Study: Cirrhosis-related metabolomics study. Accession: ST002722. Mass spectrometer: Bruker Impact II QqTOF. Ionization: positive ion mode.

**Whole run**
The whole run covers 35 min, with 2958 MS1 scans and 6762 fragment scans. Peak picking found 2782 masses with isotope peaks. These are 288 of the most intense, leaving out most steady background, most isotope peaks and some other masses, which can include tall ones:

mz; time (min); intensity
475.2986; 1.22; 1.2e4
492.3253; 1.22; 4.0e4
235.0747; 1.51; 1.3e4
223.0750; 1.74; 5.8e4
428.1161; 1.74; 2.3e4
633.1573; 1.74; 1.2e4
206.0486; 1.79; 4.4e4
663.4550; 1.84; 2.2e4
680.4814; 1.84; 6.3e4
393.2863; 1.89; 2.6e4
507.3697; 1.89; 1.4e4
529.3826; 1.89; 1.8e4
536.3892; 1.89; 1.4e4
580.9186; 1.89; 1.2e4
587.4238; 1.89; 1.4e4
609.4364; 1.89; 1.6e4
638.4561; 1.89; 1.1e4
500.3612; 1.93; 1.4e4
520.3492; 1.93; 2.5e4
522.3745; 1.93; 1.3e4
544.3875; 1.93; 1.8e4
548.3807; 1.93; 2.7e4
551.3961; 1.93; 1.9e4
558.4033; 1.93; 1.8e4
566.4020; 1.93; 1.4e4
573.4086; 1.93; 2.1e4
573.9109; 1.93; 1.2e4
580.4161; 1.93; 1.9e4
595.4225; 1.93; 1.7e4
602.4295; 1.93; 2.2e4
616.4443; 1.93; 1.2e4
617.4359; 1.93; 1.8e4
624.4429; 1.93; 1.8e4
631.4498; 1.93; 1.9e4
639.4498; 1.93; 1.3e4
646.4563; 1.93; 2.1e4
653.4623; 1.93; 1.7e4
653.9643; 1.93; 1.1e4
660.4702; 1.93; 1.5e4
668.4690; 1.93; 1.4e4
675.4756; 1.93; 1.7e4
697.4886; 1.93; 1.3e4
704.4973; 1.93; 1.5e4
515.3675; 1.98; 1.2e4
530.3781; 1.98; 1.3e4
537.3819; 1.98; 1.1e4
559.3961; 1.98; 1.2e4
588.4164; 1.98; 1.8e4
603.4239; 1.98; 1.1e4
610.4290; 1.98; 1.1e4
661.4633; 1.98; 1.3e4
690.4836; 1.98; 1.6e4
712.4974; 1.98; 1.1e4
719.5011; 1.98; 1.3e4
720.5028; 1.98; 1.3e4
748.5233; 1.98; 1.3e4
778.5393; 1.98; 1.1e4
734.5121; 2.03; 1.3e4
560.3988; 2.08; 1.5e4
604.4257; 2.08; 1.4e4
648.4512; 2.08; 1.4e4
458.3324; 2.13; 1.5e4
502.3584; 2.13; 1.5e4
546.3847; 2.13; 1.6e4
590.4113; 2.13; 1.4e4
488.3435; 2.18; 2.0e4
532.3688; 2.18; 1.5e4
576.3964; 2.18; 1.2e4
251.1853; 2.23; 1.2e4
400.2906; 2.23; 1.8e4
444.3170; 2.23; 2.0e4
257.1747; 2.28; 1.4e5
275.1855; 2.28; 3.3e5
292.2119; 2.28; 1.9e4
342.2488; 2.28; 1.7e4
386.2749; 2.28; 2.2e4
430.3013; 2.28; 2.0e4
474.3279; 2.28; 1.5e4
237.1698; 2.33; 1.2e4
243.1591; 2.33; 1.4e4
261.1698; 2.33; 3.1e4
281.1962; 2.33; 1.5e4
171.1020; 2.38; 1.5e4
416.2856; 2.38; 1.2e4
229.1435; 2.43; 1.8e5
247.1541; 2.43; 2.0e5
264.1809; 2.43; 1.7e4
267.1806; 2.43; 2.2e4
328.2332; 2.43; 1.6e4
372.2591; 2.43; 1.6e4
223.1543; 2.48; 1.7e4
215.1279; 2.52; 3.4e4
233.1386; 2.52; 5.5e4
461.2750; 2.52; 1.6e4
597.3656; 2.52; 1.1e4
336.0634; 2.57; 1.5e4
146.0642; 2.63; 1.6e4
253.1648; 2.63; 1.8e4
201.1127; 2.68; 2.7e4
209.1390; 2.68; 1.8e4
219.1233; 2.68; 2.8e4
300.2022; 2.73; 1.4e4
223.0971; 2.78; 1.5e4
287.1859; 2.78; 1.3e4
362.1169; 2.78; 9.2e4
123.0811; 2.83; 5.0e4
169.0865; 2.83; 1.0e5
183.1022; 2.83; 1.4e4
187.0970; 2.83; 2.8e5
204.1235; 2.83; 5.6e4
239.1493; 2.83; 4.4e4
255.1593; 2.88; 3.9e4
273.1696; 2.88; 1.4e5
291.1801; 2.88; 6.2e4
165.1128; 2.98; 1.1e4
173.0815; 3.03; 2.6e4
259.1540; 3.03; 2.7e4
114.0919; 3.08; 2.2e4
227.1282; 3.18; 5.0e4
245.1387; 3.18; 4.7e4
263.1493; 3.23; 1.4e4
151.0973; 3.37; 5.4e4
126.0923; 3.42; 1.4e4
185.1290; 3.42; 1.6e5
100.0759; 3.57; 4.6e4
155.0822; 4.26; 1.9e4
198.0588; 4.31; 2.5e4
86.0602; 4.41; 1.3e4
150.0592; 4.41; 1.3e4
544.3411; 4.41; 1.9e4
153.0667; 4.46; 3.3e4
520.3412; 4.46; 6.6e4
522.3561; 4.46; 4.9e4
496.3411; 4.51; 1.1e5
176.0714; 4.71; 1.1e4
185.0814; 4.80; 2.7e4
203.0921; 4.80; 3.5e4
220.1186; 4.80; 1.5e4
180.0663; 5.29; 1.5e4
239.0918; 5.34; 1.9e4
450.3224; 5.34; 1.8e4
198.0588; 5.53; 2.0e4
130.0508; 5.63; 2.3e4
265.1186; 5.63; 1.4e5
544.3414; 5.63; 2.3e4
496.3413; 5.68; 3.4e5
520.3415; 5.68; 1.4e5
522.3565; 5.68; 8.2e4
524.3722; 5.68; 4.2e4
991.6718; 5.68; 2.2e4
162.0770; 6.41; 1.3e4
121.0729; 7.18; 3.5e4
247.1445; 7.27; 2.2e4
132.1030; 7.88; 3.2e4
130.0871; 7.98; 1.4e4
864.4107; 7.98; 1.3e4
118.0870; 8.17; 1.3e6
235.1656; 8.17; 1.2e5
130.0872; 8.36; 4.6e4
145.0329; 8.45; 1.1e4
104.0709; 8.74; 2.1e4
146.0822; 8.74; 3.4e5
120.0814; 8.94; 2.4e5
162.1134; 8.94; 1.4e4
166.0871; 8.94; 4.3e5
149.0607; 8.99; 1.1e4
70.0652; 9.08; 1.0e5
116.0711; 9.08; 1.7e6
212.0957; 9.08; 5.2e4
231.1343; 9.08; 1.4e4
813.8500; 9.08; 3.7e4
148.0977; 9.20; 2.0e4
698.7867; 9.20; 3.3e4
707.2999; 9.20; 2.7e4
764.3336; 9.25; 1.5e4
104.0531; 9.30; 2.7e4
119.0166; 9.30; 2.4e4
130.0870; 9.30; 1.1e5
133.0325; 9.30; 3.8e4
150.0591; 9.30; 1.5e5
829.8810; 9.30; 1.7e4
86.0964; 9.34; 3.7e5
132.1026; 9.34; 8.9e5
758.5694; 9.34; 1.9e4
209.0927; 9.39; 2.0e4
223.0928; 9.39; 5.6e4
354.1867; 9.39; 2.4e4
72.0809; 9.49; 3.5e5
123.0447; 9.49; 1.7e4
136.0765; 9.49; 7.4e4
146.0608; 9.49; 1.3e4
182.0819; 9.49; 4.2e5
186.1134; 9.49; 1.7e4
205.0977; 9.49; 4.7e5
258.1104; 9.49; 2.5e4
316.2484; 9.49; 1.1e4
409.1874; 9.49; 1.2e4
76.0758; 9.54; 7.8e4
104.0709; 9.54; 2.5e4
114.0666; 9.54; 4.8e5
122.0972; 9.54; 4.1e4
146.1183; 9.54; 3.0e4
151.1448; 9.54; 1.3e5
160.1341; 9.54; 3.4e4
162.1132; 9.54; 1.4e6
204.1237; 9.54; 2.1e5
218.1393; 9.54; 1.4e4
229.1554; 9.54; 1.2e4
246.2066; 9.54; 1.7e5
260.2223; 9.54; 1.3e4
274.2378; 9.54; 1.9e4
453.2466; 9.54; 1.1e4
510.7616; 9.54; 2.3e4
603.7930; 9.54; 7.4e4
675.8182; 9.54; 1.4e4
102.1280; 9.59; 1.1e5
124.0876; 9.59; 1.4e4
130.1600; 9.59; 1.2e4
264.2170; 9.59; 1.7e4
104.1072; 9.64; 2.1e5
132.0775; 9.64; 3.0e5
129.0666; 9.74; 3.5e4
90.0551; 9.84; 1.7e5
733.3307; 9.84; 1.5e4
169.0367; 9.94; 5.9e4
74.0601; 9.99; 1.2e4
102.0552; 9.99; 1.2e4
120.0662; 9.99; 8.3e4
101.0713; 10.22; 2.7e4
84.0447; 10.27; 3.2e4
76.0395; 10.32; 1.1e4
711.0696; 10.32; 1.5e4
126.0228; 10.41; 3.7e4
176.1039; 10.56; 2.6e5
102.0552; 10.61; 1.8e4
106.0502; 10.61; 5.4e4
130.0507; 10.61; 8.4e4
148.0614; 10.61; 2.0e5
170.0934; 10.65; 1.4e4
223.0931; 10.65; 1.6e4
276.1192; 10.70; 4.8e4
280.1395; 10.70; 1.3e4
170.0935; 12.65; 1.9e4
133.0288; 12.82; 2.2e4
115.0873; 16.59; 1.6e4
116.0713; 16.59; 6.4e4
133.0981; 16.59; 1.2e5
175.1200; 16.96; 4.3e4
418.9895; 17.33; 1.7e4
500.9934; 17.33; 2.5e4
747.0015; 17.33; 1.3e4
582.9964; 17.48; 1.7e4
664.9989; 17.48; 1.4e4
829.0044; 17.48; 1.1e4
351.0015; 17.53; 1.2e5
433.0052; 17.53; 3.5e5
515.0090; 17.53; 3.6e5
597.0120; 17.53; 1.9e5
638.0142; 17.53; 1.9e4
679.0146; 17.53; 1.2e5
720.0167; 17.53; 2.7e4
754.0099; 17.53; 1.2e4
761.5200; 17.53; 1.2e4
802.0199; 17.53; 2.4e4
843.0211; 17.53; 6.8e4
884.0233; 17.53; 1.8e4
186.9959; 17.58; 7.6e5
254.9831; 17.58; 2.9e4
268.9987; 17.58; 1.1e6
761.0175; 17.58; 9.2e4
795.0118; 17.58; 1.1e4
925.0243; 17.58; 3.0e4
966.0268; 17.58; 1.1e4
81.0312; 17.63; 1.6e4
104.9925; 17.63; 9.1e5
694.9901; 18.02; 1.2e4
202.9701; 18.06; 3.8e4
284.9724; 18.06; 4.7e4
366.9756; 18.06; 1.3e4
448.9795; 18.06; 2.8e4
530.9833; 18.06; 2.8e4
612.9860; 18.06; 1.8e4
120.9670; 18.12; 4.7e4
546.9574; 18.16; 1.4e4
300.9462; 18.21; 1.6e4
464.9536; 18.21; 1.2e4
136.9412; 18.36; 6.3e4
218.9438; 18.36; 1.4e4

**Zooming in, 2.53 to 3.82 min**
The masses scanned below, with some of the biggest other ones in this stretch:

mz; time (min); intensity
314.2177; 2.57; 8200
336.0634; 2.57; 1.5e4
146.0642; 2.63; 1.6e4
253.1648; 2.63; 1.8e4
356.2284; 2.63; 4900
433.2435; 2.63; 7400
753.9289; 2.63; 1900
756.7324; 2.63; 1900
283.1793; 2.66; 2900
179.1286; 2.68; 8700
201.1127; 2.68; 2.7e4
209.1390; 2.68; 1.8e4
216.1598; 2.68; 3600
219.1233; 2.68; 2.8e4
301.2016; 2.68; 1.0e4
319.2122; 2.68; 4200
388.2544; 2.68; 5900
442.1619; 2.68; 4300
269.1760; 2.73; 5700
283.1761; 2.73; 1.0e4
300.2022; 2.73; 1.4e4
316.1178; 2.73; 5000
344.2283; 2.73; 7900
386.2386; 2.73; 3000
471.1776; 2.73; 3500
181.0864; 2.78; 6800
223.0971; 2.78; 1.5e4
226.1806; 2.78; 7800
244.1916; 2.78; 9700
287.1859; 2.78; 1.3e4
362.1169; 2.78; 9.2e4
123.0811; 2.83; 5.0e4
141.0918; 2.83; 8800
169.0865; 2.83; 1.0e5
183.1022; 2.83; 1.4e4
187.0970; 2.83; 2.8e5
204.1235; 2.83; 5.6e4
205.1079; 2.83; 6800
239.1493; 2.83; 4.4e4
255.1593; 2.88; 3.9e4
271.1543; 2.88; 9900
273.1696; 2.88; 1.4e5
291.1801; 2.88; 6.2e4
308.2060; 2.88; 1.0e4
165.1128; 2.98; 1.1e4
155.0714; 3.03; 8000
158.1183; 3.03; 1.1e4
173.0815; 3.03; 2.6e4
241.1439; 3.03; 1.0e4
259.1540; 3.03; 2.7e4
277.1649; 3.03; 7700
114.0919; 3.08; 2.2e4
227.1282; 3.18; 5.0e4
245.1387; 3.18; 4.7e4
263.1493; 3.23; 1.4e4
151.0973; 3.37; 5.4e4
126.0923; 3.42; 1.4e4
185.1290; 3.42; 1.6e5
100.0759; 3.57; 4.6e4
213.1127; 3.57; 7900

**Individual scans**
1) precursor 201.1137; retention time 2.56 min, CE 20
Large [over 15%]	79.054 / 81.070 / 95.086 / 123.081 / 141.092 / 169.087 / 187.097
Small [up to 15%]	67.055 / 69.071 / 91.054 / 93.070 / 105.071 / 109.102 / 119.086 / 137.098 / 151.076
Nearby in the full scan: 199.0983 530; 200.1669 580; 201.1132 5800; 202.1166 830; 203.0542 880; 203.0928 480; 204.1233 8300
Best ion formula, uncertain: C10H17O4+. This scan alone may not settle the call.
Assigned peaks:
67.055: C5H7+
79.054: C6H7+
81.070: C6H9+
91.054: C7H7+
95.086: C7H11+
105.071: C8H9+
119.086: C9H11+
123.081: C8H11O+
137.098: C9H13O+
141.092: C8H13O2+
151.076: C9H11O2+
169.087: C9H13O3+
187.097: C9H15O4+

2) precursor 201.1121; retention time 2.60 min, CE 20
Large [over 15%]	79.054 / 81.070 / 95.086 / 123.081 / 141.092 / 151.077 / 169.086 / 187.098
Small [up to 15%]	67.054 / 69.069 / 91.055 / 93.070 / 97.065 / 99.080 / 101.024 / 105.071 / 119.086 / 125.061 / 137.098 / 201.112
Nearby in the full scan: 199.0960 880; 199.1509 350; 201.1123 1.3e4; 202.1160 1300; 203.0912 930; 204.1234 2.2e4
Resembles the [M+H]+ spectrum of Cantharidin (CC12C(=O)OC(=O)C1(C)C1CCC2O1, m/z 197.0808); the precursor differs by +H4. Likely C10H16O4, observed as [M+H]+. The formula is firmer than the structure.
Assigned peaks:
67.054: C5H7+
79.054: C6H7+
81.070: C6H9+
91.055: C7H7+
93.070: C7H9+
95.086: C7H11+
99.080: C6H11O+
105.071: C8H9+
123.081: C8H11O+
125.061: C7H9O2+
137.098: C9H13O+
141.092: C8H13O2+
151.077: C9H11O2+
169.086: C9H13O3+
201.112: precursor

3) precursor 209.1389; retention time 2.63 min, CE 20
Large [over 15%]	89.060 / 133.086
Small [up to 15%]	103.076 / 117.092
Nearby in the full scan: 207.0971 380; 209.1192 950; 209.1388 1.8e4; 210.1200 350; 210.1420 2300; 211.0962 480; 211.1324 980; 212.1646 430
Composition C9H21O5+; not identified further.
Assigned peaks:
89.060: C4H9O2+
103.076: C5H11O2+
117.092: C6H13O2+
133.086: C6H13O3+
Chance of each structure for C9H20O5 [M+H]+:
COCCOCCOCCOCCO (11%)
not listed (89%)

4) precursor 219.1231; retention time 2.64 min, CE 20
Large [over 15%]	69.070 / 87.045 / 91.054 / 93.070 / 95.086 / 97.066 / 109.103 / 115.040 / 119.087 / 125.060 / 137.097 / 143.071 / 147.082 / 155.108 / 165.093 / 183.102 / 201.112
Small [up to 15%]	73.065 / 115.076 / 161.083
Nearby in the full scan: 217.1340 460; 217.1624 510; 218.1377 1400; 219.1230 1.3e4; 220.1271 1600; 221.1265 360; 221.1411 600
C10H19O5+; most likely C10H18O5 as [M+H]+. No structure assigned. Class: Hydroxy acids and derivatives.
Assigned peaks:
69.070: C5H9+
73.065: C4H9O+
87.045: C4H7O2+
91.054: C7H7+
93.070: C7H9+
95.086: C7H11+
97.066: C6H9O+
109.103: C8H13+
115.040: C5H7O3+
115.076: C6H11O2+
119.087: C9H11+
125.060: C7H9O2+
137.097: C9H13O+
143.071: C7H11O3+
147.082: C10H11O+
155.108: C9H15O2+
161.083: C7H13O4+
165.093: C10H13O2+
183.102: C10H15O3+
201.112: C10H17O4+

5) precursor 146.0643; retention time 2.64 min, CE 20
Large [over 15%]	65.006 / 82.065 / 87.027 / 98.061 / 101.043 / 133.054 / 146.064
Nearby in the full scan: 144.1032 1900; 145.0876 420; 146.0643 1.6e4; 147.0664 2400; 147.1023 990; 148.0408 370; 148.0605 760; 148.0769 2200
[M+H]+ of C6H11NOS; best candidate, uncertain: 5-methylsulfinylpentyl nitrile, C[S+]([O-])CCCCC#N.
Assigned peaks:
65.006: CH5OS+
82.065: C5H8N+
87.027: C4H7S+
98.061: C5H8NO+
101.043: C5H9S+
146.064: precursor
Chance of each structure for C6H11NOS [M+H]+:
5-methylsulfinylpentyl nitrile, C[S+]([O-])CCCCC#N (65%)
not listed (35%)

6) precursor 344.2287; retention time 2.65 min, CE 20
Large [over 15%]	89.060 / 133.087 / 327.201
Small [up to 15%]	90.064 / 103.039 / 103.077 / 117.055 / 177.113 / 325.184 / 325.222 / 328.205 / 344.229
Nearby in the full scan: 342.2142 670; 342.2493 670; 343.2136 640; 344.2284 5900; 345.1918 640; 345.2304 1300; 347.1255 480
Best structure, with high confidence: heptaethylene glycol, OCCOCCOCCOCCOCCOCCOCCO (C14H30O8, [M+NH4]+). Class: Organooxygen compounds.
Assigned peaks:
89.060: C4H9O2+
103.039: C4H7O3+
103.077: C5H11O2+
117.055: C5H9O3+
133.087: C6H13O3+
177.113: C8H17O4+
327.201: C14H31O8+
344.229: precursor
Chance of each structure for C14H30O8 [M+NH4]+:
heptaethylene glycol, OCCOCCOCCOCCOCCOCCOCCO (94%)
not listed (6%)

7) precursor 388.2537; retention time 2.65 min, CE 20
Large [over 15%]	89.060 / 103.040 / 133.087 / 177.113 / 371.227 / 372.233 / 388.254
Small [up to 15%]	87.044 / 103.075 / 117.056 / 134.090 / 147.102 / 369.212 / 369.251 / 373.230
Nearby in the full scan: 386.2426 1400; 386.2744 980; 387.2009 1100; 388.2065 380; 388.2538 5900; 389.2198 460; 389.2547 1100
Likely Octaethylene glycol, OCCOCCOCCOCCOCCOCCOCCOCCO (C16H34O9, [M+NH4]+).
Assigned peaks:
87.044: C4H7O2+
89.060: C4H9O2+
103.040: C4H7O3+
103.075: C5H11O2+
117.056: C5H9O3+
133.087: C6H13O3+
147.102: C7H15O3+
177.113: C8H17O4+
371.227: C16H35O9+
388.254: precursor
Chance of each structure for C16H34O9 [M+NH4]+:
Octaethylene glycol, OCCOCCOCCOCCOCCOCCOCCOCCO (88%)
not listed (12%)

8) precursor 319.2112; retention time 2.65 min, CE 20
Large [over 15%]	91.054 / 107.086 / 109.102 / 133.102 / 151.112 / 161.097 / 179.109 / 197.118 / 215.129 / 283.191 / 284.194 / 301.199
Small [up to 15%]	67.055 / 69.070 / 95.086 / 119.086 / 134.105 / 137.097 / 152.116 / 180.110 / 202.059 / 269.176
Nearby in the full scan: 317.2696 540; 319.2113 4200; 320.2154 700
C16H31O6+; most likely C16H30O6 as [M+H]+. No structure assigned.
Assigned peaks:
67.055: C5H7+
69.070: C5H9+
91.054: C7H7+
95.086: C7H11+
107.086: C8H11+
109.102: C8H13+
119.086: C9H11+
133.102: C10H13+
137.097: C9H13O+
151.112: C10H15O+
161.097: C11H13O+
215.129: C11H19O4+
269.176: C15H25O4+
283.191: C16H27O4+

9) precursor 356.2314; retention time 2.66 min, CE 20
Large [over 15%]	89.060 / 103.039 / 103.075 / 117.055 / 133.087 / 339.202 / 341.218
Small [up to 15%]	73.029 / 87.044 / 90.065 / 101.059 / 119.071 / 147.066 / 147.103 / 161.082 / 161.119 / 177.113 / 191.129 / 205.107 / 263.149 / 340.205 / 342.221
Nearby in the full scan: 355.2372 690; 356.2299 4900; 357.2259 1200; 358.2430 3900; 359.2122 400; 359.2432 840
C15H34NO8+; most likely C15H30O8 as [M+NH4]+. No structure assigned. Class: Carboxylic acids and derivatives.
Assigned peaks:
73.029: C3H5O2+
87.044: C4H7O2+
89.060: C4H9O2+
101.059: C5H9O2+
103.039: C4H7O3+
103.075: C5H11O2+
117.055: C5H9O3+
119.071: C5H11O3+
133.087: C6H13O3+
147.066: C6H11O4+
147.103: C7H15O3+
161.082: C7H13O4+
161.119: C8H17O3+
177.113: C8H17O4+
191.129: C9H19O4+
263.149: C12H23O6+
339.202: C15H31O8+

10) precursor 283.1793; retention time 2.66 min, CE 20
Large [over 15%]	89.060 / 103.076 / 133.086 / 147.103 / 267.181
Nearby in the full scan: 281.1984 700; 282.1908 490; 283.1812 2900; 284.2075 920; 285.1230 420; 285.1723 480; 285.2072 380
Likely Hexaethylene glycol, OCCOCCOCCOCCOCCOCCO (C12H26O7, [M+H]+). Class: Organooxygen compounds.
Assigned peaks:
89.060: C4H9O2+
103.076: C5H11O2+
133.086: C6H13O3+
147.103: C7H15O3+
Chance of each structure for C12H26O7 [M+H]+:
Hexaethylene glycol, OCCOCCOCCOCCOCCOCCO (74%)
COCCOCCOCCOCCOCCOCO (12%)
not listed (14%)

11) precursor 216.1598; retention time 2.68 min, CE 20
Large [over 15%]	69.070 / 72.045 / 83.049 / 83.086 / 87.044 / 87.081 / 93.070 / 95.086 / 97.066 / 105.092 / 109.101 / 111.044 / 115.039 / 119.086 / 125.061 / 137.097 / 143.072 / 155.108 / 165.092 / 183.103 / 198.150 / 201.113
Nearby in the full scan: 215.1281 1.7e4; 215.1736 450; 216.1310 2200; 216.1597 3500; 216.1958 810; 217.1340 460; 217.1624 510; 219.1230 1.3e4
C11H22NO3+; most likely C11H21NO3 as [M+H]+. No structure assigned.
Assigned peaks:
69.070: C5H9+
72.045: C3H6NO+
83.049: C5H7O+
83.086: C6H11+
87.044: C4H7O2+
87.081: C5H11O+
93.070: C7H9+
95.086: C7H11+
97.066: C6H9O+
105.092: C5H13O2+
109.101: C8H13+
111.044: C6H7O2+
115.039: C5H7O3+
119.086: C9H11+
137.097: C9H13O+
143.072: C7H11O3+
155.108: C9H15O2+
198.150: C11H20NO2+
Chance of each structure for C11H21NO3 [M+H]+:
CN(C)C(=O)CCCCCCCC(=O)O (in silico) (16%)
not listed (84%)

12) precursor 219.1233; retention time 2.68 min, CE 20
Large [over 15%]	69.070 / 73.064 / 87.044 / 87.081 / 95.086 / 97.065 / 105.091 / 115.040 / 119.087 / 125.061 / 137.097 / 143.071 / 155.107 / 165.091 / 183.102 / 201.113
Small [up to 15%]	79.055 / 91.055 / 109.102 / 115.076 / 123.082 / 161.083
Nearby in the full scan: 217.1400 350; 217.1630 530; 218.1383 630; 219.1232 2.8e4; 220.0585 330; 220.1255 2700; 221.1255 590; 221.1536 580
C10H19O5+; most likely C10H18O5 as [M+H]+. No structure assigned.
Assigned peaks:
69.070: C5H9+
73.064: C4H9O+
79.055: C6H7+
87.044: C4H7O2+
87.081: C5H11O+
91.055: C7H7+
95.086: C7H11+
97.065: C6H9O+
105.091: C5H13O2+
109.102: C8H13+
115.040: C5H7O3+
115.076: C6H11O2+
119.087: C9H11+
123.082: C8H11O+
125.061: C7H9O2+
137.097: C9H13O+
143.071: C7H11O3+
155.107: C9H15O2+
161.083: C7H13O4+
165.091: C10H13O2+
183.102: C10H15O3+
201.113: C10H17O4+

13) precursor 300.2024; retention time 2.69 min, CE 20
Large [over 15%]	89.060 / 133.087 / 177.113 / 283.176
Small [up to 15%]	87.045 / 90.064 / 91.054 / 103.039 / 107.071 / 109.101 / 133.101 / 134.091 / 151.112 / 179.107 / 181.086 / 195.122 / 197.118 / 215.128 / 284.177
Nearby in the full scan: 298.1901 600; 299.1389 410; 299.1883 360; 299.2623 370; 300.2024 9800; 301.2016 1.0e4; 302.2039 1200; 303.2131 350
Best structure, with high confidence: Hexaethylene glycol, OCCOCCOCCOCCOCCOCCO (C12H26O7, [M+NH4]+). Class: Organooxygen compounds.
Assigned peaks:
89.060: C4H9O2+
103.039: C4H7O3+
133.087: C6H13O3+
133.101: C10H13+
151.112: C10H15O+
197.118: C11H17O3+
215.128: C11H19O4+
283.176: C12H27O7+
Chance of each structure for C12H26O7 [M+NH4]+:
Hexaethylene glycol, OCCOCCOCCOCCOCCOCCO (92%)
not listed (8%)

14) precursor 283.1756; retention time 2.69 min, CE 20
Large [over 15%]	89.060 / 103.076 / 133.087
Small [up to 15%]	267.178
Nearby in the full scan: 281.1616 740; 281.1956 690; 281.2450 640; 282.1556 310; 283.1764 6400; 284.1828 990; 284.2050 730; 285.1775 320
Appears at about the same time as scan 13, and the two masses fit one molecule, C12H26O7, as [M+NH4]+ there and [M+H]+ here. Likely Hexaethylene glycol, OCCOCCOCCOCCOCCOCCO (C12H26O7, [M+H]+).
Assigned peaks:
89.060: C4H9O2+
103.076: C5H11O2+
133.087: C6H13O3+
Chance of each structure for C12H26O7 [M+H]+:
Hexaethylene glycol, OCCOCCOCCOCCOCCOCCO (74%)
COCCOCCOCCOCCOCCOCO (12%)
not listed (14%)

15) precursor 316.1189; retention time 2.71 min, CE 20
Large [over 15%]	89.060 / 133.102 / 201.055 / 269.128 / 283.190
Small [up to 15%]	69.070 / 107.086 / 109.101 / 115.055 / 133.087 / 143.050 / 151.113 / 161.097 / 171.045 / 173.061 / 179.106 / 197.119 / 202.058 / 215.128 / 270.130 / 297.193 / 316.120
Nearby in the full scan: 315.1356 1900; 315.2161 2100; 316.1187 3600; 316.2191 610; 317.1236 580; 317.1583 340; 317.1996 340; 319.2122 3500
Best ion formula, uncertain: C17H18NO5+.
Assigned peaks:
109.101: C8H13+
115.055: C9H7+
133.102: C10H13+
143.050: C10H7O+
161.097: C11H13O+
171.045: C11H7O2+
173.061: C11H9O2+
179.106: C11H15O2+
201.055: C12H9O3+
316.120: precursor

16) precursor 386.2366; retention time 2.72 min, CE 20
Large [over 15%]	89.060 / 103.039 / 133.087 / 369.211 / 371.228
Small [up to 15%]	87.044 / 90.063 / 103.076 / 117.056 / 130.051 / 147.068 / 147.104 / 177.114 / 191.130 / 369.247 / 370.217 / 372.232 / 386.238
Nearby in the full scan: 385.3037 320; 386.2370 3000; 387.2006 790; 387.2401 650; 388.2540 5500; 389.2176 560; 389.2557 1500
Best ion formula, uncertain: C16H36NO9+. This spectrum alone may not be enough to confirm it.
Assigned peaks:
87.044: C4H7O2+
89.060: C4H9O2+
103.039: C4H7O3+
103.076: C5H11O2+
117.056: C5H9O3+
133.087: C6H13O3+
147.104: C7H15O3+
177.114: C8H17O4+
191.130: C9H19O4+
369.211: C16H33O9+
386.238: precursor

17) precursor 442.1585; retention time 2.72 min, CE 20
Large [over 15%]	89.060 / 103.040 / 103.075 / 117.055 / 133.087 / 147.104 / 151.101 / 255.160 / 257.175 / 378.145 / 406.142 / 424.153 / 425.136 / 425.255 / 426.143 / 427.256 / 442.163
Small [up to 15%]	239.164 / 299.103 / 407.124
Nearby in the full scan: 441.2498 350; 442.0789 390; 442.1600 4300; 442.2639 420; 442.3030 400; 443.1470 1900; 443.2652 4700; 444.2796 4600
Mass differences fit NH3 to 425.136, H2O + NH3 to 407.124, 2 H2O to 406.142, CH2O2 + H2O to 378.145. Fragments with one fitting formula: 89.060 C4H9O2+. Possible markers: 89.060 (polyethylene glycol unit). Formula candidates: C20H25N3NaO7+ 0.11.

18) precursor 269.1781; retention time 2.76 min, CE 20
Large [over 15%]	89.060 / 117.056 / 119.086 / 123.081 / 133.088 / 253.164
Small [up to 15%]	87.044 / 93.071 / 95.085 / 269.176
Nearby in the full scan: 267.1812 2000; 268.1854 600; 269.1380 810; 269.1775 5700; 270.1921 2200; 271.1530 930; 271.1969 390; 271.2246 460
Appears at about the same time as scan 8, which has this ion among its fragments, so it may be a piece broken off in the ion source. Without that clue: Fragments with one fitting formula: 89.060 C4H9O2+, 87.044 C4H7O2+. Possible markers: 89.060 (polyethylene glycol unit). Formula candidates: C15H25O4+ 0.22.

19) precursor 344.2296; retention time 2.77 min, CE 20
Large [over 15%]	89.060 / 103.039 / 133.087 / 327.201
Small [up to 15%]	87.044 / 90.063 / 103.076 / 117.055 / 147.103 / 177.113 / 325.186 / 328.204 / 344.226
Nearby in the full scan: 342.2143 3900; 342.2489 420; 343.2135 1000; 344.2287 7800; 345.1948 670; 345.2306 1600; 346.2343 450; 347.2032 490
Best structure, with high confidence: heptaethylene glycol, OCCOCCOCCOCCOCCOCCOCCO (C14H30O8, [M+NH4]+). Class: Organooxygen compounds.
Assigned peaks:
87.044: C4H7O2+
89.060: C4H9O2+
103.039: C4H7O3+
103.076: C5H11O2+
117.055: C5H9O3+
133.087: C6H13O3+
177.113: C8H17O4+
327.201: C14H31O8+
344.226: precursor
Chance of each structure for C14H30O8 [M+NH4]+:
heptaethylene glycol, OCCOCCOCCOCCOCCOCCOCCO (93%)
not listed (7%)

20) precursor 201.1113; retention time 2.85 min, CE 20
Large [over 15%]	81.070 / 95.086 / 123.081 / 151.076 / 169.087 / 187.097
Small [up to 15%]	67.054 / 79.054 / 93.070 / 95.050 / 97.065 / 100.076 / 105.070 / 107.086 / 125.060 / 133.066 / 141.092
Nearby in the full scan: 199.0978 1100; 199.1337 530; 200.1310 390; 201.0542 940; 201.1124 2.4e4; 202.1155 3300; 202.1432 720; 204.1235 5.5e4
This mass peaks at the same time as that of scan 4, whose fragments include this mass, so it may be a piece broken off in the ion source. Going by this scan only: Composition C10H17O4+; not identified further.
Assigned peaks:
67.054: C5H7+
79.054: C6H7+
81.070: C6H9+
95.086: C7H11+
97.065: C6H9O+
105.070: C8H9+
123.081: C8H11O+
125.060: C7H9O2+
141.092: C8H13O2+
151.076: C9H11O2+
169.087: C9H13O3+
187.097: C9H15O4+

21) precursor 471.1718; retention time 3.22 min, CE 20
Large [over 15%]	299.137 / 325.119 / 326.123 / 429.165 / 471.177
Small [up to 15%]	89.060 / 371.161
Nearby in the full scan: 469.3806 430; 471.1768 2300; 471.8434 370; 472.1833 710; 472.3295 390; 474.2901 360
Mass differences fit C2H2O to 429.165. Fragments with one fitting formula: 89.060 C4H9O2+. Possible markers: 89.060 (polyethylene glycol unit).

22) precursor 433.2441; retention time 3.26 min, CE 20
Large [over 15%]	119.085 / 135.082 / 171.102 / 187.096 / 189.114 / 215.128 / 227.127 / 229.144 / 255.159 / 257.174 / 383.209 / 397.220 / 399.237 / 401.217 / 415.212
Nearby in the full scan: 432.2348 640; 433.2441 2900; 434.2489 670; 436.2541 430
Best ion formula, uncertain: C22H33N4O5+. This spectrum alone may not be enough to confirm it.
Assigned peaks:
119.085: C9H11+
135.082: C9H11O+
171.102: C9H15O3+
227.127: C12H19O4+
383.209: C21H27N4O3+
397.220: C22H29N4O3+
401.217: C21H29N4O4+

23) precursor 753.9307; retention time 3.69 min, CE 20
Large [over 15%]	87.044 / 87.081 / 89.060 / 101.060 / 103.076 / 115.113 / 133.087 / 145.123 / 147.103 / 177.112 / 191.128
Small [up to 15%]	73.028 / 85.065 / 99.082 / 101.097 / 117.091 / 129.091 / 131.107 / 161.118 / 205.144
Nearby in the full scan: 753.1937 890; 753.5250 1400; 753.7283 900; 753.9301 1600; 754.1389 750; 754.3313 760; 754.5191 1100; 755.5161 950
Fragments with one fitting formula: 89.060 C4H9O2+, 87.044 C4H7O2+, 73.028 C3H5O2+. Possible markers: 89.060 (polyethylene glycol unit). The spectrum may be mixed.

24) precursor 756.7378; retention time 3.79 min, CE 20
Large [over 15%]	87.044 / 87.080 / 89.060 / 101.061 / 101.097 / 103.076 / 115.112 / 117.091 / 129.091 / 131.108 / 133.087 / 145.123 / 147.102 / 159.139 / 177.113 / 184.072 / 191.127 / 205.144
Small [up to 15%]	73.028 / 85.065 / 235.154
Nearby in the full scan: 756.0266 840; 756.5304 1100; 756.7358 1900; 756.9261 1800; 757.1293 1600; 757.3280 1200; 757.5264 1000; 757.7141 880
Fragments with one fitting formula: 89.060 C4H9O2+, 87.044 C4H7O2+, 73.028 C3H5O2+. Possible markers: 89.060 (polyethylene glycol unit). The spectrum may be mixed.

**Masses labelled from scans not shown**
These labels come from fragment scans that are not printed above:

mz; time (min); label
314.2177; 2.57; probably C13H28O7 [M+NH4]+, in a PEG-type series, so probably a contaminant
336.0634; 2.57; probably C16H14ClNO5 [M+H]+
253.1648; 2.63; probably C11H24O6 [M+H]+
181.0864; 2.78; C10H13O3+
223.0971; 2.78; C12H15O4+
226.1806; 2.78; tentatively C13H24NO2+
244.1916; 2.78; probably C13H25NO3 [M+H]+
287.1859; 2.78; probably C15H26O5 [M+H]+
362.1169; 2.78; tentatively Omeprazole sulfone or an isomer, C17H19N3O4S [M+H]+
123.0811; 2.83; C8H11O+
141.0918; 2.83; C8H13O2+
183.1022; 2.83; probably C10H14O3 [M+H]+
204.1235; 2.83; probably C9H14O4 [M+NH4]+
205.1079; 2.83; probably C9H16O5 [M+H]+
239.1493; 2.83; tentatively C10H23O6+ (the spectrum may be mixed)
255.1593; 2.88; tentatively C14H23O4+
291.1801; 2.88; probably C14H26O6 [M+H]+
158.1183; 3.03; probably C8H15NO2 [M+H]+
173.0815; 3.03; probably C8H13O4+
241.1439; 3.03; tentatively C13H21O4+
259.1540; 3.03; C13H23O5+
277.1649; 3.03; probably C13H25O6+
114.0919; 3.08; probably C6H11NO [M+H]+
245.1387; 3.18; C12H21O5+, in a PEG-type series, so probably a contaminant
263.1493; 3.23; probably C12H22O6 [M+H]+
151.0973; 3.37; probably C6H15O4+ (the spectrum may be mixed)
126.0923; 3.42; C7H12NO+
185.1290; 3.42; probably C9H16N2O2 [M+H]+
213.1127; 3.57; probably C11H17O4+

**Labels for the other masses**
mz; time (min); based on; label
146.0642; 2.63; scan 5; tentatively 5-methylsulfinylpentyl nitrile, C6H11NOS [M+H]+
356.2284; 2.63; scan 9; probably C15H30O8 [M+NH4]+, in a PEG-type series, so probably a contaminant
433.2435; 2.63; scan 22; tentatively C22H33N4O5+
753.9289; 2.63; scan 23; unlabelled
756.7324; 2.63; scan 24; unlabelled
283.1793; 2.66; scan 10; likely Hexaethylene glycol, C12H26O7 [M+H]+, usually a lab contaminant
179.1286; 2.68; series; likely a PEG-type polymer or detergent, in a series 44.026 Da apart in neutral mass
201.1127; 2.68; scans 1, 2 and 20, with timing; C10H17O4+, probably an in-source fragment of the molecule that gives 219.1233 (C10H18O5)
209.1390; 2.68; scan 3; C9H21O5+
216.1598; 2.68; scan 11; probably C11H21NO3 [M+H]+
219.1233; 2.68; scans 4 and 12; probably C10H18O5 [M+H]+
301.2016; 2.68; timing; probably [M+H-H2O]+ of the molecule that gives 319.2122 (C16H30O6)
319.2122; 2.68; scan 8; probably C16H30O6 [M+H]+
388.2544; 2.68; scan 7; likely Octaethylene glycol, C16H34O9 [M+NH4]+, usually a lab contaminant
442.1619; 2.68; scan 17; unlabelled
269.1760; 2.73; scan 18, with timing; probably an in-source fragment of the molecule that gives 319.2122 (C16H30O6)
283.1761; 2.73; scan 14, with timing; probably [M+H]+ of the molecule that gives 300.2022 (Hexaethylene glycol), usually a lab contaminant
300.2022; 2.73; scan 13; Hexaethylene glycol, C12H26O7 [M+NH4]+, usually a lab contaminant
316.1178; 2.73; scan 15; tentatively C17H18NO5+
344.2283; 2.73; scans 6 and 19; heptaethylene glycol, C14H30O8 [M+NH4]+, usually a lab contaminant
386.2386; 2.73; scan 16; tentatively C16H36NO9+
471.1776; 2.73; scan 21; unlabelled
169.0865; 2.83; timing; probably [M+H-H2O]+ of the molecule that gives 204.1235 (C9H14O4)
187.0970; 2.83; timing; probably [M+H]+ of the molecule that gives 204.1235 (C9H14O4)
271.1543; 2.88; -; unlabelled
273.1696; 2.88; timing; probably [M+H-H2O]+ of the molecule that gives 291.1801 (C14H26O6)
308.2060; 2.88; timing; probably [M+NH4]+ of the molecule that gives 291.1801 (C14H26O6)
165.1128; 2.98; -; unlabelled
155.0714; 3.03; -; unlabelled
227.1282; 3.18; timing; probably [M+H-2H2O]+ of the molecule that gives 263.1493 (C12H22O6)
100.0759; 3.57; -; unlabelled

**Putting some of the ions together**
- At 2.68 min, 2 masses probably come from one molecule, C10H18O5: 219.1233 [M+H]+ and 201.1127 fragment.
- At 2.68 min, 3 masses probably come from one molecule, C16H30O6: 319.2122 [M+H]+, 301.2016 [M+H-H2O]+ and 269.1760 fragment.
- At 2.73 min, 2 masses probably come from one molecule, Hexaethylene glycol (C12H26O7), usually a lab contaminant: 300.2022 [M+NH4]+ and 283.1761 [M+H]+.
- At 2.83 min, 3 masses probably come from one molecule, C9H14O4: 204.1235 [M+NH4]+, 187.0970 [M+H]+ and 169.0865 [M+H-H2O]+.
- At 2.88 min, 3 masses probably come from one molecule, C14H26O6: 291.1801 [M+H]+, 308.2060 [M+NH4]+ and 273.1696 [M+H-H2O]+.
- At 3.23 min, 2 masses probably come from one molecule, C12H22O6: 263.1493 [M+H]+ and 227.1282 [M+H-2H2O]+.